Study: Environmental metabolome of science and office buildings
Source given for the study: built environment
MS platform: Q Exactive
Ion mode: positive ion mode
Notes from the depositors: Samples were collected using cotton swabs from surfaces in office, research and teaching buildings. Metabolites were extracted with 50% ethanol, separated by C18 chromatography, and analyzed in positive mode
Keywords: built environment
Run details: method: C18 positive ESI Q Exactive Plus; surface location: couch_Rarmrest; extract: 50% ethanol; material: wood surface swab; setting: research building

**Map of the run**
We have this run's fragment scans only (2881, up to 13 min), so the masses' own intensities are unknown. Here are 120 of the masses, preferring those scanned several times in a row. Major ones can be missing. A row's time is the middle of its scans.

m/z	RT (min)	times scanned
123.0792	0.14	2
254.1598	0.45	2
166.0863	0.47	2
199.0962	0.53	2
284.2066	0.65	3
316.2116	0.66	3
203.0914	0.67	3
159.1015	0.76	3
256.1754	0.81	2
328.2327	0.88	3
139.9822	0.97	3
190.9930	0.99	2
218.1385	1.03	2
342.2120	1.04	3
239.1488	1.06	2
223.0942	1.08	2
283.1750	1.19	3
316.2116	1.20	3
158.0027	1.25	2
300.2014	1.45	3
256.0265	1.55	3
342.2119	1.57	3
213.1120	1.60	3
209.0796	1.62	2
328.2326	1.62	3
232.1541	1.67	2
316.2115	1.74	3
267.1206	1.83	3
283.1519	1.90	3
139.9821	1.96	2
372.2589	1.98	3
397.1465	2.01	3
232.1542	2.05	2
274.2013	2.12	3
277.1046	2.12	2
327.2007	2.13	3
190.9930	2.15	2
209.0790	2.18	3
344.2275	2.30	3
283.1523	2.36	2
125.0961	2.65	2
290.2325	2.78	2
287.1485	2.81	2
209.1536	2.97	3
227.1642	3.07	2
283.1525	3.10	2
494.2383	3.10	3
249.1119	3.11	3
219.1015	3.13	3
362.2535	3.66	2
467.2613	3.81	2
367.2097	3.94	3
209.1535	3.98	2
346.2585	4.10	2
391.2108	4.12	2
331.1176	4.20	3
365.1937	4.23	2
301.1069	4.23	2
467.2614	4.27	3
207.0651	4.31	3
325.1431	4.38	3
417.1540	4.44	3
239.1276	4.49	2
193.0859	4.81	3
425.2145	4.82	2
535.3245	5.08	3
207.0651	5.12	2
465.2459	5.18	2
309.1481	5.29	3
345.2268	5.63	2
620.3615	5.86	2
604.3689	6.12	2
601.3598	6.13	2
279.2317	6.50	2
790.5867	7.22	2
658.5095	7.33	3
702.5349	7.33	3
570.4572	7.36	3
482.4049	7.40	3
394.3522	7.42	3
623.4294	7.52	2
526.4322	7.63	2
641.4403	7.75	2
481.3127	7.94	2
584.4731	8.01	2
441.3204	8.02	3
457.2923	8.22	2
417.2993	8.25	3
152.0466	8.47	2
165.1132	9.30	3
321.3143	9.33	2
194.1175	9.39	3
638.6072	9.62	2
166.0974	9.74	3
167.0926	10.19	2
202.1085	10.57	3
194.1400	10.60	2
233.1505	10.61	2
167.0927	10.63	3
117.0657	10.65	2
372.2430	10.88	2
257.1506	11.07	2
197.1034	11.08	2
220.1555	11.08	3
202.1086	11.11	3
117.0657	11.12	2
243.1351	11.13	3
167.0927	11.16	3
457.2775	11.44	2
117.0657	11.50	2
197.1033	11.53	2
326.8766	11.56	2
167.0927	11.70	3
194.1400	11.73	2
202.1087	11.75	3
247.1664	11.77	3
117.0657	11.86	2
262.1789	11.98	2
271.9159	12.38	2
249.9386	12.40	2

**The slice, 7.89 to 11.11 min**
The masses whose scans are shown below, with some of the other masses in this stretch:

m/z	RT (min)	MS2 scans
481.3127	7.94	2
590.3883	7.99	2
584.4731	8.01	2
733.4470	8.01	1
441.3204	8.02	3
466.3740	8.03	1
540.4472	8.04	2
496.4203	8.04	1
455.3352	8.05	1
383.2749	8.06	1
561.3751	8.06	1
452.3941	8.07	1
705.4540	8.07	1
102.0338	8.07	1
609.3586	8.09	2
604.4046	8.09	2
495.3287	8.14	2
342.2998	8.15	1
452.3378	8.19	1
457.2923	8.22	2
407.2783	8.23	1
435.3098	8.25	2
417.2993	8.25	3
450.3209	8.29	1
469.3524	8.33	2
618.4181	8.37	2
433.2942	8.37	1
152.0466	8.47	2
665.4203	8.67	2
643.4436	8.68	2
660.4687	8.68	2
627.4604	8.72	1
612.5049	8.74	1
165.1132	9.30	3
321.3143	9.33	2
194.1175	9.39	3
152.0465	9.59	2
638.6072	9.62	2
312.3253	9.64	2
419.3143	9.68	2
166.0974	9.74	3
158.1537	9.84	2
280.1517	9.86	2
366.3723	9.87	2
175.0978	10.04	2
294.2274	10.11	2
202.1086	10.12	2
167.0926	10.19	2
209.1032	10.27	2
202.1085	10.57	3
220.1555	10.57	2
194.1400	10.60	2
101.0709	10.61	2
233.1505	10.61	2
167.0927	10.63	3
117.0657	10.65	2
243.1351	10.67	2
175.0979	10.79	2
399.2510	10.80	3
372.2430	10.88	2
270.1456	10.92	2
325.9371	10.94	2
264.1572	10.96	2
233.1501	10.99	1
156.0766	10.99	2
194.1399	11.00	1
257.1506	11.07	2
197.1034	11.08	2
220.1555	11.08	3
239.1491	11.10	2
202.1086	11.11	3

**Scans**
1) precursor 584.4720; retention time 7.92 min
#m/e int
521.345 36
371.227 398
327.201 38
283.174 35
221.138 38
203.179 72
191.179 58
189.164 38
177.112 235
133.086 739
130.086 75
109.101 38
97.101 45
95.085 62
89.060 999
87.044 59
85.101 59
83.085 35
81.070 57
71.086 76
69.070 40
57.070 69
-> Tentatively CCCCCCCCCCCCCCOCCOCCOCCOCCOCCOCCOCCOCCO or a related isomer (C30H62O9, [M+NH4]+). Confidence 0.56. Class: Organooxygen compounds.
Fragment ions: 57.070 C4H9+ | 69.070 C5H9+ | 71.086 C5H11+ | 81.070 C6H9+ | 85.101 C6H13+ | 87.044 C4H7O2+ | 89.060 C4H9O2+ | 95.085 C7H11+ | 97.101 C7H13+ | 133.086 C6H13O3+ | 177.112 C8H17O4+ | 191.179 C14H23+ | 203.179 C15H23+ | 371.227 C16H35O9+

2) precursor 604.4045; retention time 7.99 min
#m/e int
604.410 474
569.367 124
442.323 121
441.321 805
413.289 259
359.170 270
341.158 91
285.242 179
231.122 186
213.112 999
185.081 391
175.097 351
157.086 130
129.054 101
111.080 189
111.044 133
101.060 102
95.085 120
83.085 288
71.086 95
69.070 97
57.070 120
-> Tentative composition C31H58NO10+.
Fragment ions: 57.070 C4H9+ | 69.070 C5H9+ | 71.086 C5H11+ | 83.085 C6H11+ | 95.085 C7H11+ | 101.060 C5H9O2+ | 111.044 C6H7O2+ | 111.080 C7H11O+ | 129.054 C6H9O3+ | 157.086 C8H13O3+ | 175.097 C8H15O4+ | 185.081 C9H13O4+ | 213.112 C11H17O4+ | 231.122 C11H19O5+ | 285.242 C17H33O3+ | 359.170 C17H27O8+ | 413.289 C23H41O6+ | 441.321 C25H45O6+ | 569.367 C31H53O9+ loss of H2O + NH3 | 604.410 precursor

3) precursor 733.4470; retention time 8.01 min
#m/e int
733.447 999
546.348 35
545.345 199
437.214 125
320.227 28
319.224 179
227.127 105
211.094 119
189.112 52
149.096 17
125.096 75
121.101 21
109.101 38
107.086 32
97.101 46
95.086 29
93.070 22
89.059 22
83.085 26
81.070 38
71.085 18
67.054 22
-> Small ions: 149.096 C10H13O+, 125.096 C8H13O+, 121.101 C9H13+, 109.101 C8H13+, 107.086 C8H11+, 97.101 C7H13+, 95.086 C7H11+, 93.070 C7H9+, 89.059 C4H9O2+, 83.085 C6H11+, 81.070 C6H9+, 71.085 C5H11+, 67.054 C5H7+.

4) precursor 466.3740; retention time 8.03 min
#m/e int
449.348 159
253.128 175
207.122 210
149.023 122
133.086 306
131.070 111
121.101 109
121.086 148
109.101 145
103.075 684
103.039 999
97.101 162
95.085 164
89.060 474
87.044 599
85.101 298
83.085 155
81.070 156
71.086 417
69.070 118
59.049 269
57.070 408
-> Tentative composition C24H52NO7+. Confidence 0.64.
Fragment ions: 57.070 C4H9+ | 59.049 C3H7O+ | 69.070 C5H9+ | 71.086 C5H11+ | 81.070 C6H9+ | 83.085 C6H11+ | 85.101 C6H13+ | 87.044 C4H7O2+ | 95.085 C7H11+ | 97.101 C7H13+ | 103.039 C4H7O3+ | 103.075 C5H11O2+ | 109.101 C8H13+ | 121.086 C5H13O3+ | 121.101 C9H13+ | 131.070 C6H11O3+ | 207.122 C9H19O5+ | 253.128 C10H21O7+ | 449.348 C24H49O7+ loss of NH3
Possible structures for C24H48O7 [M+NH4]+ (probability): CCCCCCCCCCCCCCOCCOCCOCCOCCOCC(=O)O, p=0.26 | CCCCCCCCCCCCOCCOCCOCCOCCOCCOC(C)=O, p=0.05 | something else, p=0.69

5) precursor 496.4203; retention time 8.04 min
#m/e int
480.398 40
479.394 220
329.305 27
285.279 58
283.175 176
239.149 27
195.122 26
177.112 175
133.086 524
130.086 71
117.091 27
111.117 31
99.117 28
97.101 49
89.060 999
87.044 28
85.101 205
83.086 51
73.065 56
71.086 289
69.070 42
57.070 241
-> Tentatively 3,6,9,12,15,18-Hexaoxadotriacontan-1-ol, CCCCCCCCCCCCCCOCCOCCOCCOCCOCCOCCO or a related isomer (C26H54O7, [M+NH4]+). Confidence 0.57. Class: Organooxygen compounds.
Fragment ions: 57.070 C4H9+ | 69.070 C5H9+ | 71.086 C5H11+ | 73.065 C4H9O+ | 83.086 C6H11+ | 85.101 C6H13+ | 97.101 C7H13+ | 283.175 C12H27O7+ | 479.394 C26H55O7+ loss of NH3

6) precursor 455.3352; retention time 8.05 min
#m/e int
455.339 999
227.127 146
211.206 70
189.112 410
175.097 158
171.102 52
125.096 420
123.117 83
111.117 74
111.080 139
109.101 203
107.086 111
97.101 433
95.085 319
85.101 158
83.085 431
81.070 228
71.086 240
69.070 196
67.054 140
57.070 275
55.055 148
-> Candidate ion formulas, none certain: C26H47O6+ 0.55. The first would be C26H46O6 as [M+H]+. If C26H47O6+: peaks explained: 227.127 C12H19O4+, 211.206 C14H27O+, 189.112 C9H17O4+, 175.097 C8H15O4+, 171.102 C9H15O3+, 125.096 C8H13O+, 123.117 C9H15+, 111.117 C8H15+, 111.080 C7H11O+, 109.101 C8H13+, 107.086 C8H11+, 97.101 C7H13+, 95.085 C7H11+, 85.101 C6H13+, 83.085 C6H11+, 81.070 C6H9+, 71.086 C5H11+, 69.070 C5H9+, 67.054 C5H7+, 57.070 C4H9+, 55.055 C4H7+. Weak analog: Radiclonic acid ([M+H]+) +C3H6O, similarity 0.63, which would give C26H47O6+.

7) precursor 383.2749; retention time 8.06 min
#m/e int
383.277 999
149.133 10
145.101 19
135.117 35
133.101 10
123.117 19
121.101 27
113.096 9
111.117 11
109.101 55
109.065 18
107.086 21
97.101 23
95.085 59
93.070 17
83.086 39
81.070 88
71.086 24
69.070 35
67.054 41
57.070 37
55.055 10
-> Candidate ion formulas, none certain: C17H39N2O7+ 0.50. If C17H39N2O7+: assigned product ions: 149.133 C11H17+, 145.101 C11H13+, 135.117 C10H15+, 133.101 C10H13+, 123.117 C9H15+, 121.101 C9H13+, 113.096 C7H13O+, 111.117 C8H15+, 109.101 C8H13+, 109.065 C7H9O+, 107.086 C8H11+, 97.101 C7H13+, 95.085 C7H11+, 93.070 C7H9+, 83.086 C6H11+, 81.070 C6H9+, 71.086 C5H11+, 69.070 C5H9+, 67.054 C5H7+, 57.070 C4H9+, 55.055 C4H7+.

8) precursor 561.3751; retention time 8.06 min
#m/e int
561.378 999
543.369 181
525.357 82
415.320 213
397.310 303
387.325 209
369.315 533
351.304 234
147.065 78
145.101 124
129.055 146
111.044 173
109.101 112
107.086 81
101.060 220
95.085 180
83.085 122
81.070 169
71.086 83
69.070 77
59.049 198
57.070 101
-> Small ions: 145.101 C11H13+, 129.055 C6H9O3+, 111.044 C6H7O2+, 109.101 C8H13+, 107.086 C8H11+, 101.060 C5H9O2+, 95.085 C7H11+, 83.085 C6H11+, 81.070 C6H9+, 71.086 C5H11+, 69.070 C5H9+, 59.049 C3H7O+, 57.070 C4H9+. Candidate ion formulas, none certain: C28H53N2O9+ 0.27.

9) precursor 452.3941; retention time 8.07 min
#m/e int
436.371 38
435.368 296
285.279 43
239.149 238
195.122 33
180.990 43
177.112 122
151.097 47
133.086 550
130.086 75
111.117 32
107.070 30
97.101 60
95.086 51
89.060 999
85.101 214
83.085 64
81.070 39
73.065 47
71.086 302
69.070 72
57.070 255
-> Tentatively CCCCCCCCCCCCCCOCCOCCOCCOCCOCCO or a related isomer (C24H50O6, [M+NH4]+). Confidence 0.54. Class: Organooxygen compounds.
Fragment ions: 57.070 C4H9+ | 69.070 C5H9+ | 71.086 C5H11+ | 73.065 C4H9O+ | 83.085 C6H11+ | 85.101 C6H13+ | 95.086 C7H11+ | 97.101 C7H13+ | 151.097 C6H15O4+ | 239.149 C10H23O6+ | 435.368 C24H51O6+ loss of NH3

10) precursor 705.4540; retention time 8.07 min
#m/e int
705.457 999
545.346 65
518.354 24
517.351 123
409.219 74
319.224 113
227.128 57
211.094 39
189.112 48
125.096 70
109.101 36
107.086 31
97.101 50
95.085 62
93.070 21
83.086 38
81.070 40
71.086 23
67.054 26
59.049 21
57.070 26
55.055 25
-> Tentative composition C38H66NaO10+. Confidence 0.59.
Fragment ions: 55.055 C4H7+ | 57.070 C4H9+ | 59.049 C3H7O+ | 67.054 C5H7+ | 71.086 C5H11+ | 81.070 C6H9+ | 83.086 C6H11+ | 93.070 C7H9+ | 95.085 C7H11+ | 97.101 C7H13+ | 107.086 C8H11+ | 109.101 C8H13+ | 125.096 C8H13O+ | 189.112 C9H17O4+ | 211.094 C9H16NaO4+ | 227.128 C12H19O4+ | 319.224 C18H32NaO3+ | 409.219 C20H34NaO7+ | 545.346 C30H50NaO7+ | 705.457 precursor

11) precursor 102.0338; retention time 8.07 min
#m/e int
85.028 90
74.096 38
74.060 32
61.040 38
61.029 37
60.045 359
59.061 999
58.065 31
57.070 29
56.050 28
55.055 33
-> Not annotated.

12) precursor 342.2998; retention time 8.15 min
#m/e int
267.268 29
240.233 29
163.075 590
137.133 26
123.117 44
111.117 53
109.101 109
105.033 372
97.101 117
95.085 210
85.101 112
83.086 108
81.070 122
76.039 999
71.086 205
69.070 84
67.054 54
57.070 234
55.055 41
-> Composition C20H40NO3+; not identified further. Confidence 1.00.
Fragment ions: 55.055 C4H7+ | 57.070 C4H9+ | 67.054 C5H7+ | 69.070 C5H9+ | 71.086 C5H11+ | 76.039 C2H6NO2+ | 81.070 C6H9+ | 83.086 C6H11+ | 85.101 C6H13+ | 95.085 C7H11+ | 97.101 C7H13+ | 105.033 C7H5O+ | 109.101 C8H13+ | 111.117 C8H15+ | 123.117 C9H15+
Possible structures for C20H39NO3 [M+H]+ (probability): N-octadecanoyl-glycine, CCCCCCCCCCCCCCCCCC(=O)NCC(=O)O, p=0.10 | something else, p=0.90

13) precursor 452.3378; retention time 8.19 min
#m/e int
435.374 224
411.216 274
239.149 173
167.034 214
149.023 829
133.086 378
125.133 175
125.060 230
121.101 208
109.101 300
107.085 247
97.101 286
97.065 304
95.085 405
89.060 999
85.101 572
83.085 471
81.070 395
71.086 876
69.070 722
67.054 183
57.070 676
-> Composition C26H46NO5+; not identified further. Confidence 0.99.
Fragment ions: 57.070 C4H9+ | 67.054 C5H7+ | 69.070 C5H9+ | 71.086 C5H11+ | 81.070 C6H9+ | 83.085 C6H11+ | 85.101 C6H13+ | 95.085 C7H11+ | 97.065 C6H9O+ | 97.101 C7H13+ | 107.085 C8H11+ | 109.101 C8H13+ | 121.101 C9H13+ | 125.060 C7H9O2+ | 125.133 C9H17+ | 149.023 C8H5O3+ | 167.034 C8H7O4+

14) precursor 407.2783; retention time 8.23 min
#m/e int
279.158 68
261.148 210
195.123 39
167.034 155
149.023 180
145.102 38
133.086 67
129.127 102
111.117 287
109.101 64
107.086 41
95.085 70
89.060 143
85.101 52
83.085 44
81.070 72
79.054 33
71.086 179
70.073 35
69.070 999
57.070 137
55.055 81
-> C24H39O5+; most likely C24H38O5 as [M+H]+. No structure assigned. Confidence 0.98. Class: Benzene and substituted derivatives.
Fragment ions: 55.055 C4H7+ | 57.070 C4H9+ | 69.070 C5H9+ | 71.086 C5H11+ | 81.070 C6H9+ | 83.085 C6H11+ | 85.101 C6H13+ | 95.085 C7H11+ | 107.086 C8H11+ | 109.101 C8H13+ | 111.117 C8H15+ | 129.127 C8H17O+ | 149.023 C8H5O3+ | 167.034 C8H7O4+ | 261.148 C16H21O3+

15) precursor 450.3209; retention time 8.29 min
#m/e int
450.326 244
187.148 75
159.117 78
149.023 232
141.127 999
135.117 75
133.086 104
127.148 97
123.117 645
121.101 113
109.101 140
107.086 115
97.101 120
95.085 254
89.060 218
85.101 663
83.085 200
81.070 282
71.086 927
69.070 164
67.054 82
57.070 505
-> Composition C26H44NO5+; not identified further. Confidence 0.98.
Fragment ions: 57.070 C4H9+ | 67.054 C5H7+ | 69.070 C5H9+ | 71.086 C5H11+ | 81.070 C6H9+ | 83.085 C6H11+ | 85.101 C6H13+ | 95.085 C7H11+ | 97.101 C7H13+ | 107.086 C8H11+ | 109.101 C8H13+ | 121.101 C9H13+ | 123.117 C9H15+ | 127.148 C9H19+ | 135.117 C10H15+ | 141.127 C9H17O+ | 149.023 C8H5O3+ | 159.117 C12H15+ | 187.148 C14H19+ | 450.326 precursor

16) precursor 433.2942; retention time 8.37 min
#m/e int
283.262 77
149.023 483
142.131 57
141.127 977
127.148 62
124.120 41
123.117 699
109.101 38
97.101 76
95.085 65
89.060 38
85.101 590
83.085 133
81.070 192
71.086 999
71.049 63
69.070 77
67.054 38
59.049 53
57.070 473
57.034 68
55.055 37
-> Composition C26H41O5+; not identified further. Confidence 0.98. Class: Benzene and substituted derivatives.
Fragment ions: 57.034 C3H5O+ | 57.070 C4H9+ | 59.049 C3H7O+ | 69.070 C5H9+ | 71.049 C4H7O+ | 71.086 C5H11+ | 81.070 C6H9+ | 83.085 C6H11+ | 85.101 C6H13+ | 95.085 C7H11+ | 97.101 C7H13+ | 123.117 C9H15+ | 127.148 C9H19+ | 141.127 C9H17O+ | 149.023 C8H5O3+ | 283.262 C18H35O2+

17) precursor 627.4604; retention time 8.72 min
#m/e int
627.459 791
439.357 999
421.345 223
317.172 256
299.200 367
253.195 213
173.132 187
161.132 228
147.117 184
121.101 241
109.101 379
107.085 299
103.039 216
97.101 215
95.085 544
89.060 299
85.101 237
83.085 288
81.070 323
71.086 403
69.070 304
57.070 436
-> Composition C39H63O6+; not identified further. Confidence 0.93. Class: Prenol lipids.
Fragment ions: 57.070 C4H9+ | 69.070 C5H9+ | 71.086 C5H11+ | 81.070 C6H9+ | 83.085 C6H11+ | 85.101 C6H13+ | 95.085 C7H11+ | 97.101 C7H13+ | 103.039 C4H7O3+ | 107.085 C8H11+ | 109.101 C8H13+ | 121.101 C9H13+ | 147.117 C11H15+ | 161.132 C12H17+ | 173.132 C13H17+ | 253.195 C19H25+ | 299.200 C20H27O2+ | 439.357 C30H47O2+ | 627.459 precursor

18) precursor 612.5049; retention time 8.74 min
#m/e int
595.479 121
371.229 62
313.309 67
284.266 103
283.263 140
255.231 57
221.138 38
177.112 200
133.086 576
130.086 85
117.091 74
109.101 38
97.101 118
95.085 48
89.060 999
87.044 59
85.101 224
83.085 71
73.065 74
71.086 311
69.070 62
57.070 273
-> C32H70NO9+; most likely C32H66O9 as [M+NH4]+. No structure assigned. Confidence 0.93.
Fragment ions: 57.070 C4H9+ | 69.070 C5H9+ | 71.086 C5H11+ | 73.065 C4H9O+ | 83.085 C6H11+ | 85.101 C6H13+ | 87.044 C4H7O2+ | 95.085 C7H11+ | 97.101 C7H13+ | 117.091 C6H13O2+ | 255.231 C16H31O2+ | 283.263 C18H35O2+ | 313.309 C20H41O2+ | 595.479 C32H67O9+ loss of NH3
Possible structures for C32H66O9 [M+NH4]+ (probability): CCCCCCCCCCCCCCCCOCCOCCOCCOCCOCCOCCOCCOCCO, p=0.43 | something else, p=0.57

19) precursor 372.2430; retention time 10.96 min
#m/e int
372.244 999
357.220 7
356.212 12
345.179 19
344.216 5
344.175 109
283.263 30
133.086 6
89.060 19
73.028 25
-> Tentative composition C25H30N3+.

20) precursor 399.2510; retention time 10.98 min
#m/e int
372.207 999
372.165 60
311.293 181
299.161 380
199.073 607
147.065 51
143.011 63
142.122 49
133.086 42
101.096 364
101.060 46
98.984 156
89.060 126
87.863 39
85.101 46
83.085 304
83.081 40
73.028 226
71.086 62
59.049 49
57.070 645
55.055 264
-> C18H39O7P, seen as [M+H]+; assigned to Tri(butoxyethyl)phosphate, CCCCOCCOP(=O)(OCCOCCCC)OCCOCCCC. Confidence 0.93. Class: Organic phosphoric acids and derivatives.
Fragment ions: 55.055 C4H7+ | 57.070 C4H9+ (piece *CCCC) | 59.049 C3H7O+ | 71.086 C5H11+ | 73.028 C3H5O2+ | 83.085 C6H11+ | 85.101 C6H13+ | 89.060 C4H9O2+ | 98.984 H4O4P+ | 101.060 C5H9O2+ | 101.096 C6H13O+ (piece *CCOCCCC) | 133.086 C6H13O3+ | 143.011 C2H8O5P+ | 147.065 C6H11O4+ | 199.073 C6H16O5P+ | 299.161 C12H28O6P+ (piece *OP(=O)(OCCOCCCC)OCCOCCCC)
Possible structures for C18H39O7P [M+H]+ (probability): Tri(butoxyethyl)phosphate, CCCCOCCOP(=O)(OCCOCCCC)OCCOCCCC, p=0.93 | something else, p=0.07

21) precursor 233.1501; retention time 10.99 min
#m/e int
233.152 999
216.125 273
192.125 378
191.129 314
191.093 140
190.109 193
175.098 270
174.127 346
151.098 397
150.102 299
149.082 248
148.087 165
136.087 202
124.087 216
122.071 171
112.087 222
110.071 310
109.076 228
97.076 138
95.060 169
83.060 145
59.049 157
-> Tentative composition C11H17N6+. This ion alone may not settle the call. Confidence 0.79.
Fragment ions: 83.060 C4H7N2+ | 95.060 C5H7N2+ | 97.076 C5H9N2+ | 109.076 C6H9N2+ | 110.071 C5H8N3+ | 112.087 C5H10N3+ | 122.071 C6H8N3+ | 124.087 C6H10N3+ | 136.087 C7H10N3+ loss of C4H7N3 | 148.087 C8H10N3+ loss of C3H7N3 | 149.082 C7H9N4+ loss of C4H8N2 | 150.102 C8H12N3+ loss of C3H5N3 | 151.098 C7H11N4+ loss of C4H6N2 | 175.098 C9H11N4+ loss of C2H6N2 | 190.109 C9H12N5+ loss of C2H5N | 191.129 C10H15N4+ loss of CH2N2 | 192.125 C9H14N5+ loss of C2H3N | 216.125 C11H14N5+ loss of NH3 | 233.152 precursor

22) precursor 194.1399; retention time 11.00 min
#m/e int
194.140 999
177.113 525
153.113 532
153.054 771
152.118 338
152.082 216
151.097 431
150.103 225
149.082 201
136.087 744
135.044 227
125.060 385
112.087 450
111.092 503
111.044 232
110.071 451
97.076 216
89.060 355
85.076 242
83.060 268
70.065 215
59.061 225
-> Tentative composition C9H16N5+. Confidence 0.88.
Fragment ions: 59.061 C2H7N2+ | 70.065 C4H8N+ | 83.060 C4H7N2+ | 85.076 C4H9N2+ | 97.076 C5H9N2+ loss of C4H7N3 | 110.071 C5H8N3+ loss of C4H8N2 | 111.092 C6H11N2+ loss of C3H5N3 | 112.087 C5H10N3+ loss of C4H6N2 | 136.087 C7H10N3+ loss of C2H6N2 | 149.082 C7H9N4+ loss of C2H7N | 150.103 C8H12N3+ loss of CH4N2 | 151.097 C7H11N4+ loss of C2H5N | 152.118 C8H14N3+ loss of CH2N2 | 153.113 C7H13N4+ loss of C2H3N | 194.140 precursor

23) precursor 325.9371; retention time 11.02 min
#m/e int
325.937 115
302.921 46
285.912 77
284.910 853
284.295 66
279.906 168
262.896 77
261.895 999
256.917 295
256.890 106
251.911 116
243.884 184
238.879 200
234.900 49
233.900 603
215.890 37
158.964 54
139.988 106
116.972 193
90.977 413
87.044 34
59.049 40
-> Likely inorganic or metal-containing ion. Confidence 0.80.

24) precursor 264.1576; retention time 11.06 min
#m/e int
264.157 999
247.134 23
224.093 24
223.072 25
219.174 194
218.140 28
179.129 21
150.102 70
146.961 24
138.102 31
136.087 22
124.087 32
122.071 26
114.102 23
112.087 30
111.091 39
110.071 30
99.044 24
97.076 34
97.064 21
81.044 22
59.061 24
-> Small ions: 114.102 C5H12N3+, 112.087 C5H10N3+, 111.091 C6H11N2+, 99.044 C5H7O2+, 97.076 C5H9N2+, 97.064 C6H9O+, 59.061 C2H7N2+.

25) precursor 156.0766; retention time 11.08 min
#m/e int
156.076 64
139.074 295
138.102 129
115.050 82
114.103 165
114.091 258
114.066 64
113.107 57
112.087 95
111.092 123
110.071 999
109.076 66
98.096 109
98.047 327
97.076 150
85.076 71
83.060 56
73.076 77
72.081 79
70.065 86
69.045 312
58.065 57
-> [M+H]+ of C6H9N3O2, probably histidine, NC(Cc1c[nH]cn1)C(=O)O. Confidence 0.75.
Fragment ions: 58.065 C3H8N+ loss of C3H2N2O2 | 69.045 C3H5N2+ loss of C3H5NO2 | 70.065 C4H8N+ loss of C2H2N2O2 | 72.081 C4H10N+ loss of C2N2O2 | 73.076 C3H9N2+ loss of C3HNO2 | 83.060 C4H7N2+ (piece *Cc1c[nH]cn1) | 85.076 C4H9N2+ loss of C2HNO2 | 97.076 C5H9N2+ loss of CHNO2 | 110.071 C5H8N3+ histidine immonium | 112.087 C5H10N3+ loss of CO2 | 114.066 C4H8N3O+ loss of C2H2O | 115.050 C4H7N2O2+ loss of C2H3N | 139.074 C6H9N3O+• | 156.076 precursor
Possible structures for C6H9N3O2 [M+H]+ (probability): histidine, NC(Cc1c[nH]cn1)C(=O)O, p=0.75 | something else, p=0.25

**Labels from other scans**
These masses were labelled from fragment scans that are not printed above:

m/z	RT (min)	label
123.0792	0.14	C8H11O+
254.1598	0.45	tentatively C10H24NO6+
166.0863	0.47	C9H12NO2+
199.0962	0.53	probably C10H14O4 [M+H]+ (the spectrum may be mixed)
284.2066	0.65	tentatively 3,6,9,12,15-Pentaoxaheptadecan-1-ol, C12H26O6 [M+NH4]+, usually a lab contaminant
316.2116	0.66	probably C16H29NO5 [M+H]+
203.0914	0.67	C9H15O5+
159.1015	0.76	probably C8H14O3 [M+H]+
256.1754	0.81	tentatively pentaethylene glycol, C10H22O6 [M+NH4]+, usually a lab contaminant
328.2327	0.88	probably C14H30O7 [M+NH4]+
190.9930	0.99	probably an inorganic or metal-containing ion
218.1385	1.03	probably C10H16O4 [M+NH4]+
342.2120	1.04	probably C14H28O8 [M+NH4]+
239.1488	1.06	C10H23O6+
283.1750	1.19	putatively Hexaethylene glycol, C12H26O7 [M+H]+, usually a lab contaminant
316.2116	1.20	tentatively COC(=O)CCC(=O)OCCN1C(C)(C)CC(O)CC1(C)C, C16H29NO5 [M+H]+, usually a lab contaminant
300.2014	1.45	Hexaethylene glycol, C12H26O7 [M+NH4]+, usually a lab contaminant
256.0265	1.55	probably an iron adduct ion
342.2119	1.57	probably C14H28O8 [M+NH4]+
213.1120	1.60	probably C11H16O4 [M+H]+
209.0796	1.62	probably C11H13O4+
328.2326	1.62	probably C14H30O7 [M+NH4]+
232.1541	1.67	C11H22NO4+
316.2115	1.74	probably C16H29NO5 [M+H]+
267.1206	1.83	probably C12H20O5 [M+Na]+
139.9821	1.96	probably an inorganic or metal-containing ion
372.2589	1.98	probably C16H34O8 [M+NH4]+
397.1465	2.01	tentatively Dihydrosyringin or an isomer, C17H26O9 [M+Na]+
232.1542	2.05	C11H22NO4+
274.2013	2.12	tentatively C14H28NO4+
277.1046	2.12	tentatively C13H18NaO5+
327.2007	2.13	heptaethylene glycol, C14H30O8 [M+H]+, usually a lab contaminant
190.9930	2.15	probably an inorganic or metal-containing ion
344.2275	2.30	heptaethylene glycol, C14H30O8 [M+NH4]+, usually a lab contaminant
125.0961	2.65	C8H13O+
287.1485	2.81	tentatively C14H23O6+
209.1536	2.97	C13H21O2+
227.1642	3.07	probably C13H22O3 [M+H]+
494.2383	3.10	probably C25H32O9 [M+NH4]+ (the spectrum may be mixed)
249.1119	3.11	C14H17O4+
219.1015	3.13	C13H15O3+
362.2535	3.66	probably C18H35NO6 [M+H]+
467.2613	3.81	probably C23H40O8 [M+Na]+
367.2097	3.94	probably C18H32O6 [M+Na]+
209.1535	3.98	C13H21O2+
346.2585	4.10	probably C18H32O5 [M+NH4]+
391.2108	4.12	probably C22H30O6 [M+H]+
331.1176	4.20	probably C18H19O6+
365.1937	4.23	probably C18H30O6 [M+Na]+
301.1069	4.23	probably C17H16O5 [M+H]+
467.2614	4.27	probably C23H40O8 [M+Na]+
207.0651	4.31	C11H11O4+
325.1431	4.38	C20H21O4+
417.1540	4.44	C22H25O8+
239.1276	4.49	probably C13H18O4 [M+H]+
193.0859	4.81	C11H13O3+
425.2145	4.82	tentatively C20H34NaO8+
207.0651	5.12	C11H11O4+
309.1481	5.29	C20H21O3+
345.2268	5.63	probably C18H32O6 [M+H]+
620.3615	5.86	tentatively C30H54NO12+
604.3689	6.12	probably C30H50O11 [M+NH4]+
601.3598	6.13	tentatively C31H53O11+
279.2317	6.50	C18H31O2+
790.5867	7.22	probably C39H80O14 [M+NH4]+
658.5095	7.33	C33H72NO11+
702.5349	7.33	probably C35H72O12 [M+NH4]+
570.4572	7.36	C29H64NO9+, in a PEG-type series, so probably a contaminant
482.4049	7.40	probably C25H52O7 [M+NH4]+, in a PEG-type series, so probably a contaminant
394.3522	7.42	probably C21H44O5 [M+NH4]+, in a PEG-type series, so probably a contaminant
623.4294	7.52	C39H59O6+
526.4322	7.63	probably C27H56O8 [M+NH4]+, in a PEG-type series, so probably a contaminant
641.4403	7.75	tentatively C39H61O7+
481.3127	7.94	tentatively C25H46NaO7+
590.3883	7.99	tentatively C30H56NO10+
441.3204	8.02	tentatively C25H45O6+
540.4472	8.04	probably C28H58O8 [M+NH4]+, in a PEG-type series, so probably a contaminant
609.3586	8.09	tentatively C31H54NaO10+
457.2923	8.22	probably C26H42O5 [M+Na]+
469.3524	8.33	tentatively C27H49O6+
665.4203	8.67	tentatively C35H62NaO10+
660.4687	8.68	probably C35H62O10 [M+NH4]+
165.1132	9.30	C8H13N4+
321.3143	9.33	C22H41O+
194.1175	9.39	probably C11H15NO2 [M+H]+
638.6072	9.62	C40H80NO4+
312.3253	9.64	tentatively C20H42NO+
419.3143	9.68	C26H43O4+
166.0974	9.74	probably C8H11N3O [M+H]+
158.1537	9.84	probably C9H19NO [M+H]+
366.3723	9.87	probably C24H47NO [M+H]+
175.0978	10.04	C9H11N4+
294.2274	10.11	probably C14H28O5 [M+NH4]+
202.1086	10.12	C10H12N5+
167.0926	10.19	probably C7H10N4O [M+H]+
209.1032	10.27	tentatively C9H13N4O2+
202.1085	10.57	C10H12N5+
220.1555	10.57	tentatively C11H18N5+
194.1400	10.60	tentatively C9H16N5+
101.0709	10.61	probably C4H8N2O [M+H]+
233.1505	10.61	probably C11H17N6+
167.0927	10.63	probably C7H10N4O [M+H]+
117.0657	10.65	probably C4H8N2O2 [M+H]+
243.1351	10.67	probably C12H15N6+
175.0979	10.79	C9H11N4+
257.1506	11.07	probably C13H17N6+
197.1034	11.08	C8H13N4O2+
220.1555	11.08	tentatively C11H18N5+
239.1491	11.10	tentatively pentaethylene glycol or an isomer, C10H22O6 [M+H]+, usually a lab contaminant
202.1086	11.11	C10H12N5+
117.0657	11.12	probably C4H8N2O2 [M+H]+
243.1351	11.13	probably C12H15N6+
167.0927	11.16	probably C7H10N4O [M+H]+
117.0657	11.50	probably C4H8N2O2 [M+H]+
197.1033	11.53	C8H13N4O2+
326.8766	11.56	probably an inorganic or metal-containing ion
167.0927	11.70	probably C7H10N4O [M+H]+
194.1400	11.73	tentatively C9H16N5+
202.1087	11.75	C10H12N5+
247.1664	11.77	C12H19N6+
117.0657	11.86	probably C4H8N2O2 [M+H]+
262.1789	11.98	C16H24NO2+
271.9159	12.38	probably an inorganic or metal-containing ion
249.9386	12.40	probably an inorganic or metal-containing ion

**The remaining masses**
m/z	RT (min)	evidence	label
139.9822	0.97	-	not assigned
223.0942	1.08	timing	probably [M+Na]+ of the molecule that gives 218.1385 (C10H16O4)
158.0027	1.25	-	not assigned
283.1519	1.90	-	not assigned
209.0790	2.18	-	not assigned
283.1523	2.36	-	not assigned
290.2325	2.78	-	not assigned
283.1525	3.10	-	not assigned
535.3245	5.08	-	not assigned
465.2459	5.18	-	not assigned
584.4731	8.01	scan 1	tentatively CCCCCCCCCCCCCCOCCOCCOCCOCCOCCOCCOCCOCCO or an isomer, C30H62O9 [M+NH4]+, usually a lab contaminant
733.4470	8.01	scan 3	not assigned
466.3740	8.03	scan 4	tentatively C24H52NO7+
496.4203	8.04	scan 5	tentatively 3,6,9,12,15,18-Hexaoxadotriacontan-1-ol or an isomer, C26H54O7 [M+NH4]+, usually a lab contaminant
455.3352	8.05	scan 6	not assigned
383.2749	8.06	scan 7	not assigned
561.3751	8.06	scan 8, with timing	probably [M+K]+ of the molecule that gives 540.4472 (C28H58O8), in a PEG-type series, so probably a contaminant
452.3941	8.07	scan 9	tentatively CCCCCCCCCCCCCCOCCOCCOCCOCCOCCO or an isomer, C24H50O6 [M+NH4]+, usually a lab contaminant
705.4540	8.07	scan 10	tentatively C38H66NaO10+
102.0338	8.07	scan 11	not assigned
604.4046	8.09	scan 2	tentatively C31H58NO10+
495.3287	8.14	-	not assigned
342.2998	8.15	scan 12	C20H40NO3+
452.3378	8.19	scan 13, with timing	probably [M+NH4]+ of the molecule that gives 457.2923 (C26H42O5)
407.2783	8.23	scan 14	probably C24H38O5 [M+H]+
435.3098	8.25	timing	probably [M+H]+ of the molecule that gives 457.2923 (C26H42O5)
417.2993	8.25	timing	probably [M+H-H2O]+ of the molecule that gives 457.2923 (C26H42O5)
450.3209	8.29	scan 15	C26H44NO5+
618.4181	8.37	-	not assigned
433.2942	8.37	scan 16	C26H41O5+
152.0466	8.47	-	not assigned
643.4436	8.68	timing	probably [M+H]+ of the molecule that gives 660.4687 (C35H62O10)
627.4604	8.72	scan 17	C39H63O6+
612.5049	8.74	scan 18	probably C32H66O9 [M+NH4]+, in a PEG-type series, so probably a contaminant
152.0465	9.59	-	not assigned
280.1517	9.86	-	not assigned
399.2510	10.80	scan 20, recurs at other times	Tri(butoxyethyl)phosphate, C18H39O7P [M+H]+, usually a lab contaminant (perhaps background, or a peak's tail)
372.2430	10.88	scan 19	tentatively C25H30N3+
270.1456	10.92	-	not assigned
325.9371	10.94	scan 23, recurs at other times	probably an inorganic or metal-containing ion (perhaps background, or a peak's tail)
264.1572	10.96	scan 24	not assigned
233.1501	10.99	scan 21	tentatively C11H17N6+
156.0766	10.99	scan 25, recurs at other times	likely histidine, C6H9N3O2 [M+H]+ (perhaps background, or a peak's tail)
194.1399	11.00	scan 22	tentatively C9H16N5+
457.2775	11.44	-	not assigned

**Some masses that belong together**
- At 1.03 min, 2 masses probably come from one molecule, C10H16O4: 218.1385 [M+NH4]+ and 223.0942 [M+Na]+.
- At 8.04 min, 2 masses probably come from one molecule, C28H58O8, in a PEG-type series, so probably a contaminant: 540.4472 [M+NH4]+ and 561.3751 [M+K]+.
- At 8.22 min, 4 masses probably come from one molecule, C26H42O5: 457.2923 [M+Na]+, 435.3098 [M+H]+, 452.3378 [M+NH4]+ and 417.2993 [M+H-H2O]+.
- At 8.68 min, 2 masses probably come from one molecule, C35H62O10: 660.4687 [M+NH4]+ and 643.4436 [M+H]+.